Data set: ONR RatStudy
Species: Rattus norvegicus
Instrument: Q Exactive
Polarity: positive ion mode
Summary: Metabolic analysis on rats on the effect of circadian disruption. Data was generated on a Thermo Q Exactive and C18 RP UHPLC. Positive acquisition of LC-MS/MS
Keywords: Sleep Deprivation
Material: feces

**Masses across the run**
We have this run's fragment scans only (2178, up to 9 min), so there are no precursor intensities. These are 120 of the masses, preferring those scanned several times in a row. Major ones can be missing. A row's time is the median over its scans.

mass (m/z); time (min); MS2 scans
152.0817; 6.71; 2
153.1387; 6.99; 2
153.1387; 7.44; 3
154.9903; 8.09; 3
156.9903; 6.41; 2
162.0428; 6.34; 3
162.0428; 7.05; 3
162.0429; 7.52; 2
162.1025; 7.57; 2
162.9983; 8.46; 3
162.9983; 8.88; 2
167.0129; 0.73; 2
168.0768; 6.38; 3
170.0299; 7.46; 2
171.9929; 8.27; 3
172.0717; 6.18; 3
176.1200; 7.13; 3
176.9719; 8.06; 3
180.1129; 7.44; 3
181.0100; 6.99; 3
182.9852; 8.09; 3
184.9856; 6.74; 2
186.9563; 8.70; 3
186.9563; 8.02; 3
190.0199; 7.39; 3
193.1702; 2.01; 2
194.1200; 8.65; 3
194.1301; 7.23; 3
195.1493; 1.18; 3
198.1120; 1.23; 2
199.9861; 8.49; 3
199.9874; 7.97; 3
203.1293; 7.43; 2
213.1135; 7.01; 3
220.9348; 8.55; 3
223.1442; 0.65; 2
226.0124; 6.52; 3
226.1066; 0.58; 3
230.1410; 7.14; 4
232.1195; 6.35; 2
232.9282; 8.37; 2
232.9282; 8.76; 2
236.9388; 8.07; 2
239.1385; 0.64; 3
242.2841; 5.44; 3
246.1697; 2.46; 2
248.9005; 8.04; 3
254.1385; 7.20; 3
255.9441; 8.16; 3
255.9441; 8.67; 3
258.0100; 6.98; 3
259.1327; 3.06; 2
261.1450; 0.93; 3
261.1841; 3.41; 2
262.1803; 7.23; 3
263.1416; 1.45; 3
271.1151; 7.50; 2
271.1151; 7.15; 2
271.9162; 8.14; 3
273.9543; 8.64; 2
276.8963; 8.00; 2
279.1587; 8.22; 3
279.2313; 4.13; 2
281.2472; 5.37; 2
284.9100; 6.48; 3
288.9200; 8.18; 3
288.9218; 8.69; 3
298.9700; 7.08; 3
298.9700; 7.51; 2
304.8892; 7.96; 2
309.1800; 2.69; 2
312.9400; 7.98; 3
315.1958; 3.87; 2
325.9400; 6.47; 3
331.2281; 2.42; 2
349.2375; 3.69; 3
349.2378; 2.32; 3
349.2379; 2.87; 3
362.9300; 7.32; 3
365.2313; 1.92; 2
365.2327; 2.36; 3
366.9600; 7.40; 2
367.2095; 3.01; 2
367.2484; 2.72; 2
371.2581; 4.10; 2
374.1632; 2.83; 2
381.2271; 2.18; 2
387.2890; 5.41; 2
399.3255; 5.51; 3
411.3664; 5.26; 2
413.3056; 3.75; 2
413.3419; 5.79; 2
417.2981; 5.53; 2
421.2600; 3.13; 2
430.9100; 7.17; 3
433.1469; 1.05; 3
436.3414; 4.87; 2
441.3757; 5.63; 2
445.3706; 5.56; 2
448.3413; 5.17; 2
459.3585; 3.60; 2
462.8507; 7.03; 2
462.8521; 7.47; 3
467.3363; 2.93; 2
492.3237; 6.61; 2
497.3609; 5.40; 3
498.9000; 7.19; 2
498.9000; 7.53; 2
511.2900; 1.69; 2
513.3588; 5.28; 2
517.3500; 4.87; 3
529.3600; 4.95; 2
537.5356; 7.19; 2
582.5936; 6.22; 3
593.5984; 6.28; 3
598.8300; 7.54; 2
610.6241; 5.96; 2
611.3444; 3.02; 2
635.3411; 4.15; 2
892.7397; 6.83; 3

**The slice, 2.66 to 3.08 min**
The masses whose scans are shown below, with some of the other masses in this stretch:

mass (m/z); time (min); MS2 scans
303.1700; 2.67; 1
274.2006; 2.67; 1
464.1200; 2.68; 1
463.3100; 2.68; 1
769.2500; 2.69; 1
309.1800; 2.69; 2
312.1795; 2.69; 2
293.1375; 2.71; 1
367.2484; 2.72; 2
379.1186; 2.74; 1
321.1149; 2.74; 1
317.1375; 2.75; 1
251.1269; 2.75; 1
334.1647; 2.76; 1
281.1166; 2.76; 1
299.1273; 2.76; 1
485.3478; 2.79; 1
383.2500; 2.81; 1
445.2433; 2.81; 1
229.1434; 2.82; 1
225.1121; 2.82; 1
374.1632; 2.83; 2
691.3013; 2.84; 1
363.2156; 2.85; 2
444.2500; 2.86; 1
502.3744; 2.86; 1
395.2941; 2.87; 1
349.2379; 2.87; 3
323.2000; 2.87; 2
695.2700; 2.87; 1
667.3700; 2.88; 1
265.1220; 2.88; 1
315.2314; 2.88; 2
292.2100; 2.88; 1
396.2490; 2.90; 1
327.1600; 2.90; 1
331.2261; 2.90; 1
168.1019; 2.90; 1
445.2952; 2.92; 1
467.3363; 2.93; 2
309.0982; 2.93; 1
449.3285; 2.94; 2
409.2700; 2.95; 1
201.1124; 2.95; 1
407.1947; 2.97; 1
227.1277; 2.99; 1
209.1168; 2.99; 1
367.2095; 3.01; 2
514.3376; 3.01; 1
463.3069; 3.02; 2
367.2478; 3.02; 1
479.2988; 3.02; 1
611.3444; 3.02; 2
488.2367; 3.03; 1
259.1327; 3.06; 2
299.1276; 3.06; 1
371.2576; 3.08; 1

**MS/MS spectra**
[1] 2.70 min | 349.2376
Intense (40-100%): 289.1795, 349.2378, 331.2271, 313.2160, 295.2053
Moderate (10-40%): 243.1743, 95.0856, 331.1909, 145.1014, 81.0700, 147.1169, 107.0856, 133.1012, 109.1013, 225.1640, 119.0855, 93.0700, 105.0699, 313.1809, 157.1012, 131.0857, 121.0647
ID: Likely formula C21H32O4 ([M+H]+, ion C21H33O4+). Class: Steroids and steroid derivatives.
Peak assignments:
81.0700 C6H9+
93.0700 C7H9+
95.0856 C7H11+
105.0699 C8H9+
107.0856 C8H11+
109.1013 C8H13+
119.0855 C9H11+
121.0647 C8H9O+
131.0857 C10H11+
133.1012 C10H13+
145.1014 C11H13+
147.1169 C11H15+
157.1012 C12H13+ loss of C9H20O4
243.1743 C17H23O+ loss of C4H10O3
289.1795 C18H25O3+ loss of C3H8O
295.2053 C21H27O+ loss of 3 H2O
313.2160 C21H29O2+ loss of 2 H2O
331.2271 C21H31O3+ loss of H2O
349.2378 C21H33O4+ (precursor)

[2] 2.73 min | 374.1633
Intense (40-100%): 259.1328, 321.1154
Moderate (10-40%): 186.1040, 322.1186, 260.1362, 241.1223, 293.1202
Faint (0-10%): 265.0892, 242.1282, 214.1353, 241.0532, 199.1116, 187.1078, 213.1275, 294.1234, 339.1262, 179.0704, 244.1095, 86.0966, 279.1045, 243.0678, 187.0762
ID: Likely formula C17H24O6S ([M+NH4]+, ion C17H28NO6S+).
Peak assignments:
186.1040 C13H14O+•
241.0532 C11H13O4S+ loss of C6H15NO2
241.1223 C16H17O2+
259.1328 C16H19O3+
265.0892 C14H17O3S+
293.1202 C16H21O3S+
321.1154 C17H21O4S+ loss of 2 H2O + NH3

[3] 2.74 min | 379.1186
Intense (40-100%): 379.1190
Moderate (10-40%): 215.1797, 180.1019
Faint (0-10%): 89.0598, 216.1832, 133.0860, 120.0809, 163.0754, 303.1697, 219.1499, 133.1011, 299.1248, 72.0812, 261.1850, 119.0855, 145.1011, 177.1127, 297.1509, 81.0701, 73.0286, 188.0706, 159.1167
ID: By mass alone: 159.1167 C12H15+, 145.1011 C11H13+, 133.1011 C10H13+, 120.0809 C8H10N+, 119.0855 C9H11+, 89.0598 C4H9O2+, 81.0701 C6H9+, 73.0286 C3H5O2+, 72.0812 C4H10N+. Formula: undetermined. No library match.

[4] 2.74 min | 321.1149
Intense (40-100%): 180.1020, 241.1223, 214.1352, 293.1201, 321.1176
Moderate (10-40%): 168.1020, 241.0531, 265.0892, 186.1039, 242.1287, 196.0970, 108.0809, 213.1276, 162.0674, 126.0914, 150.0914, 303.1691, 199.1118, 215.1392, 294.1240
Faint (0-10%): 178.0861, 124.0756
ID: Precursor loses CO to 293.1201. By mass alone: 108.0809 C7H10N+. Formula: undetermined. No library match.

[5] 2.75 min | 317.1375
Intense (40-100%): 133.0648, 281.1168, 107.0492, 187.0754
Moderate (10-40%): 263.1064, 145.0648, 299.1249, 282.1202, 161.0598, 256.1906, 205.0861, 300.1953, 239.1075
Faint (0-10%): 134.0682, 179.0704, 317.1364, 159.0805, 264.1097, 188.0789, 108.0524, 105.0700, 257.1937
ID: Likely formula C18H20O5 ([M+H]+, ion C18H21O5+).
Peak assignments:
105.0700 C8H9+
107.0492 C7H7O+
133.0648 C9H9O+ loss of C9H12O4
145.0648 C10H9O+ loss of C8H12O4
159.0805 C11H11O+ loss of C7H10O4
161.0598 C10H9O2+ loss of C8H12O3
179.0704 C10H11O3+ loss of C8H10O2
187.0754 C12H11O2+ loss of C6H10O3
205.0861 C12H13O3+ loss of C6H8O2
239.1075 C16H15O2+ loss of C2H6O3
263.1064 C18H15O2+ loss of 3 H2O
281.1168 C18H17O3+ loss of 2 H2O
317.1364 C18H21O5+ (precursor)

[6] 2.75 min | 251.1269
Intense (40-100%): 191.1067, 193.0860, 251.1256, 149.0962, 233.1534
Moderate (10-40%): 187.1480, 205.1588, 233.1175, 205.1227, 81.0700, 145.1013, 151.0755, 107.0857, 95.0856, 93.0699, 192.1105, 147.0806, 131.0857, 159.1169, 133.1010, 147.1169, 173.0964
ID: Precursor loses H2O to 233.1175, CH2O2 to 205.1227, C2H4O2 to 191.1067. Ranked ion formulas (unconfirmed): C14H19O4+, score 0.86. If right, neutral C14H18O4, [M+H]+. Assuming C14H19O4+: fragments: 233.1175 C14H17O3+, 205.1227 C13H17O2+, 193.0860 C11H13O3+, 191.1067 C12H15O2+, 173.0964 C12H13O+, 159.1169 C12H15+, 151.0755 C9H11O2+, 149.0962 C10H13O+, 147.1169 C11H15+, 147.0806 C10H11O+, 145.1013 C11H13+, 133.1010 C10H13+, 131.0857 C10H11+, 107.0857 C8H11+, 95.0856 C7H11+, 93.0699 C7H9+, 81.0700 C6H9+. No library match. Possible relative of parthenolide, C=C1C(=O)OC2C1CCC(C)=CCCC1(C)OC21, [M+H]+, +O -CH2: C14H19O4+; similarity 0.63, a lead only.

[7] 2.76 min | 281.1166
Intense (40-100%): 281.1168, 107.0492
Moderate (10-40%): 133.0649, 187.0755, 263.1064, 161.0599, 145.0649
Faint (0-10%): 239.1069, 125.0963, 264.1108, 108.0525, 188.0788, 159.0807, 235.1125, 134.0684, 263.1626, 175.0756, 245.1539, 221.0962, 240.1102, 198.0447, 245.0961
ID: Comes out with scan 5, and the two masses fit one molecule, C18H20O5, as [M+H]+ there and [M+H-2H2O]+ here. So this ion is probably C18H17O3+.
Chance of each structure:
Enterolactone, O=C1OCC(Cc2cccc(O)c2)C1Cc1cccc(O)c1 as [M+H-H2O]+ (0.24)
O=CC(=Cc1ccc(O)cc1)CC=Cc1ccc(O)cc1 as [M+H]+ (0.09)
other (0.67)
Peak assignments:
107.0492 C7H7O+ loss of C11H10O2
133.0649 C9H9O+ loss of C9H8O2
145.0649 C10H9O+ loss of C8H8O2
159.0807 C11H11O+ loss of C7H6O2
161.0599 C10H9O2+ loss of C8H8O
187.0755 C12H11O2+ loss of C6H6O
239.1069 C16H15O2+ loss of C2H2O
263.1064 C18H15O2+ loss of H2O
281.1168 C18H17O3+ (precursor)

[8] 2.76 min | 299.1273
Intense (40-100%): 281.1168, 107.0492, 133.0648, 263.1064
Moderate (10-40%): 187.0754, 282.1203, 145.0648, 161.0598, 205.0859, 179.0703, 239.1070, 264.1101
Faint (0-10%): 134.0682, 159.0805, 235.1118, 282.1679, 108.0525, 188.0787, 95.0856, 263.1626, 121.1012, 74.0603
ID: Elutes with scan 5, and together they fit one molecule, C18H20O5, as [M+H]+ there and [M+H-H2O]+ here. From this scan alone: Formula C18H18O4, ion [M+H]+. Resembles Enterolactone (O=C1OCC(Cc2cccc(O)c2)C1Cc1cccc(O)c1) but not peak for peak; possibly an isomer. Class: Lignans, neolignans and related compounds / Furanoid lignans.
Peak assignments:
107.0492 C7H7O+ loss of C11H12O3
133.0648 C9H9O+ loss of C9H10O3
145.0648 C10H9O+ loss of C8H10O3
159.0805 C11H11O+ loss of C7H8O3
161.0598 C10H9O2+ loss of C8H10O2
179.0703 C10H11O3+ loss of C8H8O
187.0754 C12H11O2+ loss of C6H8O2
205.0859 C12H13O3+ loss of C6H6O
235.1118 C17H15O+ loss of CH2O2 + H2O
239.1070 C16H15O2+ loss of C2H4O2
263.1064 C18H15O2+ loss of 2 H2O
281.1168 C18H17O3+ loss of H2O

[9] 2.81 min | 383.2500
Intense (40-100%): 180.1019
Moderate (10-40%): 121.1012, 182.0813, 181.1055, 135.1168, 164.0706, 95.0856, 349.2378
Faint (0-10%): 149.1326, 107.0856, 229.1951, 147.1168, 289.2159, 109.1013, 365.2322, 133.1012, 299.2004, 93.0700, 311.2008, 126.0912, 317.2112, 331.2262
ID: By mass alone: 149.1326 C11H17+, 147.1168 C11H15+, 135.1168 C10H15+, 133.1012 C10H13+, 109.1013 C8H13+, 107.0856 C8H11+, 95.0856 C7H11+, 93.0700 C7H9+. Formula: undetermined. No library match.

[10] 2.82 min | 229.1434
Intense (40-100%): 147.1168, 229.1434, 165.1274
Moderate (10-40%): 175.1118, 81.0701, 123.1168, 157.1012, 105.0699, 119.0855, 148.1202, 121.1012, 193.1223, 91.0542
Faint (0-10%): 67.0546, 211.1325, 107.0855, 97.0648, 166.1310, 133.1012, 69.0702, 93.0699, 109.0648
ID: C12H20O4, [M+H]+: FA 12:2;O2 or an isomer (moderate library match). Belongs to fatty acid.
Peak assignments:
67.0546 C5H7+ loss of C7H14O4
69.0702 C5H9+ loss of C7H12O4
81.0701 C6H9+ loss of C6H12O4
91.0542 C7H7+
93.0699 C7H9+ loss of C5H12O4
97.0648 C6H9O+ loss of C6H12O3
105.0699 C8H9+
107.0855 C8H11+ loss of C4H10O4
109.0648 C7H9O+ loss of C5H12O3
119.0855 C9H11+
123.1168 C9H15+ loss of C3H6O4
133.1012 C10H13+
147.1168 C11H15+
157.1012 C12H13+
165.1274 C11H17O+ loss of CH2O2 + H2O
175.1118 C12H15O+ loss of 3 H2O
193.1223 C12H17O2+ loss of 2 H2O
229.1434 C12H21O4+ (precursor)

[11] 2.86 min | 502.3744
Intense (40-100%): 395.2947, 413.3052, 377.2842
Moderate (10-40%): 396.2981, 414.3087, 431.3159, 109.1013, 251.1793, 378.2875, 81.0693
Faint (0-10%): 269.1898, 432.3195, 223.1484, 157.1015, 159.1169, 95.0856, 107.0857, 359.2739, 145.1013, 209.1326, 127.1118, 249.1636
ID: Likely formula C27H48O7 ([M+NH4]+, ion C27H52NO7+).

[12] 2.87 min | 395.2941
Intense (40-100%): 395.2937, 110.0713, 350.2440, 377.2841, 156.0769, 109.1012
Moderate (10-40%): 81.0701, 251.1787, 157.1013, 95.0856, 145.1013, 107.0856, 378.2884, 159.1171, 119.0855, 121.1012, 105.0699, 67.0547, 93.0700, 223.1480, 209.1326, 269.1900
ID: Precursor loses H2O to 377.2841. By mass alone: 159.1171 C12H15+, 157.1013 C12H13+, 145.1013 C11H13+, 119.0855 C9H11+, 109.1012 C8H13+, 107.0856 C8H11+, 105.0699 C8H9+, 95.0856 C7H11+, 93.0700 C7H9+, 81.0701 C6H9+, 67.0547 C5H7+. Formula: undetermined. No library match.

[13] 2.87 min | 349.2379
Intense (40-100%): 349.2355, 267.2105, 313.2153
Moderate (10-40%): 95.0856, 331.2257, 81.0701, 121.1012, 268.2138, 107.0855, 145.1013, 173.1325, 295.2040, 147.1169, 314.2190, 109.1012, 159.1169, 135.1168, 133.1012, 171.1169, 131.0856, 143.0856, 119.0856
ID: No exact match. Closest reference: aphidicolin, CC1(CO)C(O)CCC2(C)C1CCC1CC3CC12CCC3(O)CO ([M+H-H2O]+ 321.2424), shifted by +27.9949 (+CO). Ion formula C21H33O4+. The link is tentative.
Peak assignments:
81.0701 C6H9+
95.0856 C7H11+
107.0855 C8H11+
109.1012 C8H13+
119.0856 C9H11+
131.0856 C10H11+
133.1012 C10H13+
135.1168 C10H15+
143.0856 C11H11+
145.1013 C11H13+
147.1169 C11H15+
159.1169 C12H15+ loss of C9H18O4
171.1169 C13H15+ loss of C8H18O4
173.1325 C13H17+ loss of C8H16O4
267.2105 C20H27+
295.2040 C21H27O+ loss of 3 H2O
313.2153 C21H29O2+ loss of 2 H2O
331.2257 C21H31O3+ loss of H2O
349.2355 C21H33O4+ (precursor)

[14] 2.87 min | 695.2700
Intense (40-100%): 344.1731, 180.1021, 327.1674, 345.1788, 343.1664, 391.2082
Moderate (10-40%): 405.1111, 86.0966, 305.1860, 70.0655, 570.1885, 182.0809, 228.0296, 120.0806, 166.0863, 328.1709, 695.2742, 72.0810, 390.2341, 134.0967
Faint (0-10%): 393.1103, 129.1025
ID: By mass alone: 134.0967 C9H12N+, 120.0806 C8H10N+, 86.0966 C5H12N+, 72.0810 C4H10N+, 70.0655 C4H8N+. Ranked ion formulas (unconfirmed): C25H47N2O20+, score 0.10. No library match.

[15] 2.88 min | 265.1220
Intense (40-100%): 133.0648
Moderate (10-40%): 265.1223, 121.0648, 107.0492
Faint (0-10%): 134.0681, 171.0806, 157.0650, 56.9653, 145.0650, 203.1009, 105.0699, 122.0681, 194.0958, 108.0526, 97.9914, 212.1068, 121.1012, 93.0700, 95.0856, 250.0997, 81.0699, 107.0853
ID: Ion formula probably C18H17O2+.
Peak assignments:
107.0492 C7H7O+ loss of C11H10O
121.0648 C8H9O+ loss of C10H8O
133.0648 C9H9O+ loss of C9H8O
157.0650 C11H9O+ loss of C7H8O
171.0806 C12H11O+ loss of C6H6O
265.1223 C18H17O2+ (precursor)

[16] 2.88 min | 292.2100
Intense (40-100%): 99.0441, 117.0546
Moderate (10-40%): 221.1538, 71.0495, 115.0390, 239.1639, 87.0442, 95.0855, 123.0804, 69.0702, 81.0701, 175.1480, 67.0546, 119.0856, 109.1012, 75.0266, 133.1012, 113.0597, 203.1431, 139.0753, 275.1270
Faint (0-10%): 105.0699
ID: Tentatively the lipid FA 14:1;O3 (C14H26O5, [M+NH4]+).
Peak assignments:
67.0546 C5H7+
69.0702 C5H9+
71.0495 C4H7O+
81.0701 C6H9+
87.0442 C4H7O2+
95.0855 C7H11+
99.0441 C5H7O2+
105.0699 C8H9+
109.1012 C8H13+
113.0597 C6H9O2+
115.0390 C5H7O3+
117.0546 C5H9O3+ loss of C9H21NO2
119.0856 C9H11+
123.0804 C8H11O+
133.1012 C10H13+
139.0753 C8H11O2+
175.1480 C13H19+
203.1431 C14H19O+
221.1538 C14H21O2+
239.1639 C14H23O3+ loss of 2 H2O + NH3

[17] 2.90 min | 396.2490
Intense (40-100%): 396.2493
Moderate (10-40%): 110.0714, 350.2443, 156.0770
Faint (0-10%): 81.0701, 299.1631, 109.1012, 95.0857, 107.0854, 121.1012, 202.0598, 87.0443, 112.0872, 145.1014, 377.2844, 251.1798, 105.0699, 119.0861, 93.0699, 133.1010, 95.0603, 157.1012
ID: Likely formula C20H33N3O5 ([M+H]+, ion C20H34N3O5+). Class: Carboxylic acids and derivatives.
Chance of each structure for C20H33N3O5 [M+H]+:
O=C(O)CCCCCCCCCCCCC(=O)NC(Cc1cnc[nH]1)C(=O)O (in silico) (0.15)
CCCCCCCCCCOC(=O)CCC(=O)NC(Cc1cnc[nH]1)C(=O)O (in silico) (0.03)
other (0.82)
Peak assignments:
81.0701 C6H9+
87.0443 C4H7O2+
93.0699 C7H9+
95.0603 C5H7N2+
95.0857 C7H11+
105.0699 C8H9+
107.0854 C8H11+
109.1012 C8H13+
110.0714 C5H8N3+
112.0872 C5H10N3+
119.0861 C9H11+
133.1010 C10H13+
145.1014 C11H13+
156.0770 C6H10N3O2+
157.1012 C12H13+
202.0598 C10H8N3O2+
251.1798 C19H23+
299.1631 C19H23O3+
350.2443 C19H32N3O3+ loss of CH2O2
396.2493 C20H34N3O5+ (precursor)

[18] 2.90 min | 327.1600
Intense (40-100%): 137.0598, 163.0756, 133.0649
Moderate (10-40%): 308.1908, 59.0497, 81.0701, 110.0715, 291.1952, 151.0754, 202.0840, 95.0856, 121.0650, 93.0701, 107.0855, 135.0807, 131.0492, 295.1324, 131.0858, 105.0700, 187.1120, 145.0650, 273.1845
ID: Precursor loses CH4O to 295.1324. By mass alone: 131.0858 C10H11+, 107.0855 C8H11+, 105.0700 C8H9+, 95.0856 C7H11+, 93.0701 C7H9+, 81.0701 C6H9+, 59.0497 C3H7O+. Ranked ion formulas (unconfirmed): C20H23O4+, score 0.30. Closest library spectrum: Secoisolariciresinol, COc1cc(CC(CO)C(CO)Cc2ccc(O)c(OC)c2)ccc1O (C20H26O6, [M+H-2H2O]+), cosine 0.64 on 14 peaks; too weak to name it.

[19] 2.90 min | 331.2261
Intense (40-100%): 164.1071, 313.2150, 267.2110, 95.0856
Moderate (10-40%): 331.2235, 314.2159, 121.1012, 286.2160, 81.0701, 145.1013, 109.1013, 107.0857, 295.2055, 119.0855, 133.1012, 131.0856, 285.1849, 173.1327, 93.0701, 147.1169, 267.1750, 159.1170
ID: This mass peaks at the same time as that of scan 1, and together they fit one molecule, C21H32O4, as [M+H]+ there and [M+H-H2O]+ here. That would make the ion C21H31O3+.
Peak assignments:
81.0701 C6H9+
93.0701 C7H9+
95.0856 C7H11+
107.0857 C8H11+
109.1013 C8H13+
119.0855 C9H11+
131.0856 C10H11+
133.1012 C10H13+ loss of C11H18O3
145.1013 C11H13+ loss of C10H18O3
147.1169 C11H15+ loss of C10H16O3
159.1170 C12H15+ loss of C9H16O3
173.1327 C13H17+ loss of C8H14O3
267.1750 C19H23O+
267.2110 C20H27+ loss of CH2O2 + H2O
285.1849 C19H25O2+ loss of C2H6O
295.2055 C21H27O+ loss of 2 H2O
313.2150 C21H29O2+ loss of H2O
331.2235 C21H31O3+ (precursor)

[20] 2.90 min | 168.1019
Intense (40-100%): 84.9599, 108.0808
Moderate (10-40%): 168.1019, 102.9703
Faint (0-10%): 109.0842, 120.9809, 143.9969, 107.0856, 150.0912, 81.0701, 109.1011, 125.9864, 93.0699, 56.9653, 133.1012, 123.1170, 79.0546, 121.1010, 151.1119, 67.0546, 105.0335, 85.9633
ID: Ion formula probably C9H14NO2+. Some main peaks are unassigned, so the spectrum may be mixed.

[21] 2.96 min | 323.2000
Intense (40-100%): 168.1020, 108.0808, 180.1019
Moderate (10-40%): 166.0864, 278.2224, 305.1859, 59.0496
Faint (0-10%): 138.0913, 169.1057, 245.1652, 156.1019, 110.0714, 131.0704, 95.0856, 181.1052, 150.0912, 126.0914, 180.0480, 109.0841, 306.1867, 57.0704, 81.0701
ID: By mass alone: 108.0808 C7H10N+, 95.0856 C7H11+, 59.0496 C3H7O+. Formula: undetermined. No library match.

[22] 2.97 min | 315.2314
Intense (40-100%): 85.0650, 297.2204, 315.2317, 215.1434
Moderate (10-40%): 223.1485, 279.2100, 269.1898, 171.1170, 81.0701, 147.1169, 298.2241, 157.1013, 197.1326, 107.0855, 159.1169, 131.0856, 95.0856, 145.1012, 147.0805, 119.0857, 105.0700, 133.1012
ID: Composition C21H31O2+; not identified further. Class: Steroids and steroid derivatives.
Peak assignments:
81.0701 C6H9+
85.0650 C5H9O+
95.0856 C7H11+
105.0700 C8H9+
107.0855 C8H11+
119.0857 C9H11+ loss of C12H20O2
131.0856 C10H11+ loss of C11H20O2
133.1012 C10H13+ loss of C11H18O2
145.1012 C11H13+ loss of C10H18O2
147.0805 C10H11O+ loss of C11H20O
147.1169 C11H15+ loss of C10H16O2
157.1013 C12H13+ loss of C9H18O2
159.1169 C12H15+ loss of C9H16O2
171.1170 C13H15+ loss of C8H16O2
197.1326 C15H17+ loss of C6H14O2
215.1434 C15H19O+ loss of C6H12O
269.1898 C19H25O+ loss of C2H6O
279.2100 C21H27+ loss of 2 H2O
297.2204 C21H29O+ loss of H2O
315.2317 C21H31O2+ (precursor)

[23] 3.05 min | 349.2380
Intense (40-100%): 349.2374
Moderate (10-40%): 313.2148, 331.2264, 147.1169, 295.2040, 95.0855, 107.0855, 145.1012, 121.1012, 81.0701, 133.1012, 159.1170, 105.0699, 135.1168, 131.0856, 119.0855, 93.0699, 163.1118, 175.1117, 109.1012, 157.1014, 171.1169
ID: Composition C21H33O4+; not identified further.
Peak assignments:
81.0701 C6H9+
93.0699 C7H9+
95.0855 C7H11+
105.0699 C8H9+
107.0855 C8H11+
109.1012 C8H13+
119.0855 C9H11+
131.0856 C10H11+
133.1012 C10H13+
135.1168 C10H15+
145.1012 C11H13+
147.1169 C11H15+
157.1014 C12H13+ loss of C9H20O4
159.1170 C12H15+ loss of C9H18O4
163.1118 C11H15O+ loss of C10H18O3
171.1169 C13H15+ loss of C8H18O4
175.1117 C12H15O+ loss of C9H18O3
295.2040 C21H27O+ loss of 3 H2O
313.2148 C21H29O2+ loss of 2 H2O
331.2264 C21H31O3+ loss of H2O
349.2374 C21H33O4+ (precursor)

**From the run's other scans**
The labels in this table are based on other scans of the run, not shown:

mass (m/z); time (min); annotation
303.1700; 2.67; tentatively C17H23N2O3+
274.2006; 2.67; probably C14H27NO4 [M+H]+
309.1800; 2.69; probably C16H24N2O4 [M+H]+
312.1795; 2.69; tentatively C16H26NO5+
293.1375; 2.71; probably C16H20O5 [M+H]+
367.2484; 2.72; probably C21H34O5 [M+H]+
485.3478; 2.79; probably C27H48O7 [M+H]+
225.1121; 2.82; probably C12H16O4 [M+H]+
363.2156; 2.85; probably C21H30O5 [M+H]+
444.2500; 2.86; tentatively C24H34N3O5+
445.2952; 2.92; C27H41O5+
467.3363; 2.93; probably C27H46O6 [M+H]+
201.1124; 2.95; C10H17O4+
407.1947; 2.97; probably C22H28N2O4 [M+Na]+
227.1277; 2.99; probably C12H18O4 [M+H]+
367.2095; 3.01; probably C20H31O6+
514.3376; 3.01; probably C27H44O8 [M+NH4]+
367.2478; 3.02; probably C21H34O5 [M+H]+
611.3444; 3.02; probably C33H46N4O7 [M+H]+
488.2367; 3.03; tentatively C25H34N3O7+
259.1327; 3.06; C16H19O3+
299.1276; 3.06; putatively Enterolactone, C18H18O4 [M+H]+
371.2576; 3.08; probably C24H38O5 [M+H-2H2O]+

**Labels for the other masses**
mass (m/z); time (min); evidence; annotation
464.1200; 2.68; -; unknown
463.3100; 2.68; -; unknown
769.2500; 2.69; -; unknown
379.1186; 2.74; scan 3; unknown
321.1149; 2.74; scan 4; unknown
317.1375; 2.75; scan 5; probably C18H20O5 [M+H]+
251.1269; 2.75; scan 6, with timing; probably [M+Na]+ of the molecule that gives 229.1434 (tentatively FA 12:2;O2 or an isomer)
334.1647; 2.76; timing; probably [M+NH4]+ of the molecule that gives 317.1375 (C18H20O5)
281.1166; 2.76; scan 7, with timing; probably [M+H-H2O]+ of the molecule that gives 299.1273 (tentatively Enterolactone or an isomer)
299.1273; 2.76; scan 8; tentatively Enterolactone or an isomer, C18H18O4 [M+H]+
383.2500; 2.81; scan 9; unknown
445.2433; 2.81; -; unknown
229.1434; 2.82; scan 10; tentatively FA 12:2;O2 or an isomer, C12H20O4 [M+H]+
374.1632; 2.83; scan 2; probably C17H24O6S [M+NH4]+
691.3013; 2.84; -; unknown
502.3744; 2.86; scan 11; probably C27H48O7 [M+NH4]+
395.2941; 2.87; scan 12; unknown
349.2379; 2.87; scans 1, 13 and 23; probably C21H32O4 [M+H]+
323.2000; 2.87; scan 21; unknown
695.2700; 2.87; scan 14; unknown
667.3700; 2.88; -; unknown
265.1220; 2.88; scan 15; tentatively C18H17O2+
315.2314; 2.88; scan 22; C21H31O2+
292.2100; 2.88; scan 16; tentatively FA 14:1;O3, C14H26O5 [M+NH4]+
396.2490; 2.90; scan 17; probably C20H33N3O5 [M+H]+
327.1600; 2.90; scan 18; unknown
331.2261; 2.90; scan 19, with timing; probably [M+H-H2O]+ of the molecule that gives 349.2379 (C21H32O4)
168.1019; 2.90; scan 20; tentatively C9H14NO2+ (the spectrum may be mixed)
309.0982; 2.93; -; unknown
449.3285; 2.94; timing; probably [M+H-2H2O]+ of the molecule that gives 502.3744 (C27H48O7)
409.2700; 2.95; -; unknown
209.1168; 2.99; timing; probably [M+H-H2O]+ of the molecule that gives 227.1277 (C12H18O4)
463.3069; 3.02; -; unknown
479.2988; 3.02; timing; probably [M+H-H2O]+ of the molecule that gives 514.3376 (C27H44O8)

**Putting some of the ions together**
- At 2.75 min, 2 masses probably come from one molecule, C18H20O5: 317.1375 [M+H]+ and 334.1647 [M+NH4]+.
- At 2.76 min, 2 masses probably come from one molecule, tentatively Enterolactone or an isomer (C18H18O4): 299.1273 [M+H]+ and 281.1166 [M+H-H2O]+.
- At 2.82 min, 2 masses probably come from one molecule, tentatively FA 12:2;O2 or an isomer (C12H20O4): 229.1434 [M+H]+ and 251.1269 [M+Na]+.
- At 2.86 min, 2 masses probably come from one molecule, C27H48O7: 502.3744 [M+NH4]+ and 449.3285 [M+H-2H2O]+.
- At 2.87 min, 2 masses probably come from one molecule, C21H32O4: 349.2379 [M+H]+ and 331.2261 [M+H-H2O]+.
- At 2.99 min, 2 masses probably come from one molecule, C12H18O4: 227.1277 [M+H]+ and 209.1168 [M+H-H2O]+.
- At 3.01 min, 2 masses probably come from one molecule, C27H44O8: 514.3376 [M+NH4]+ and 479.2988 [M+H-H2O]+.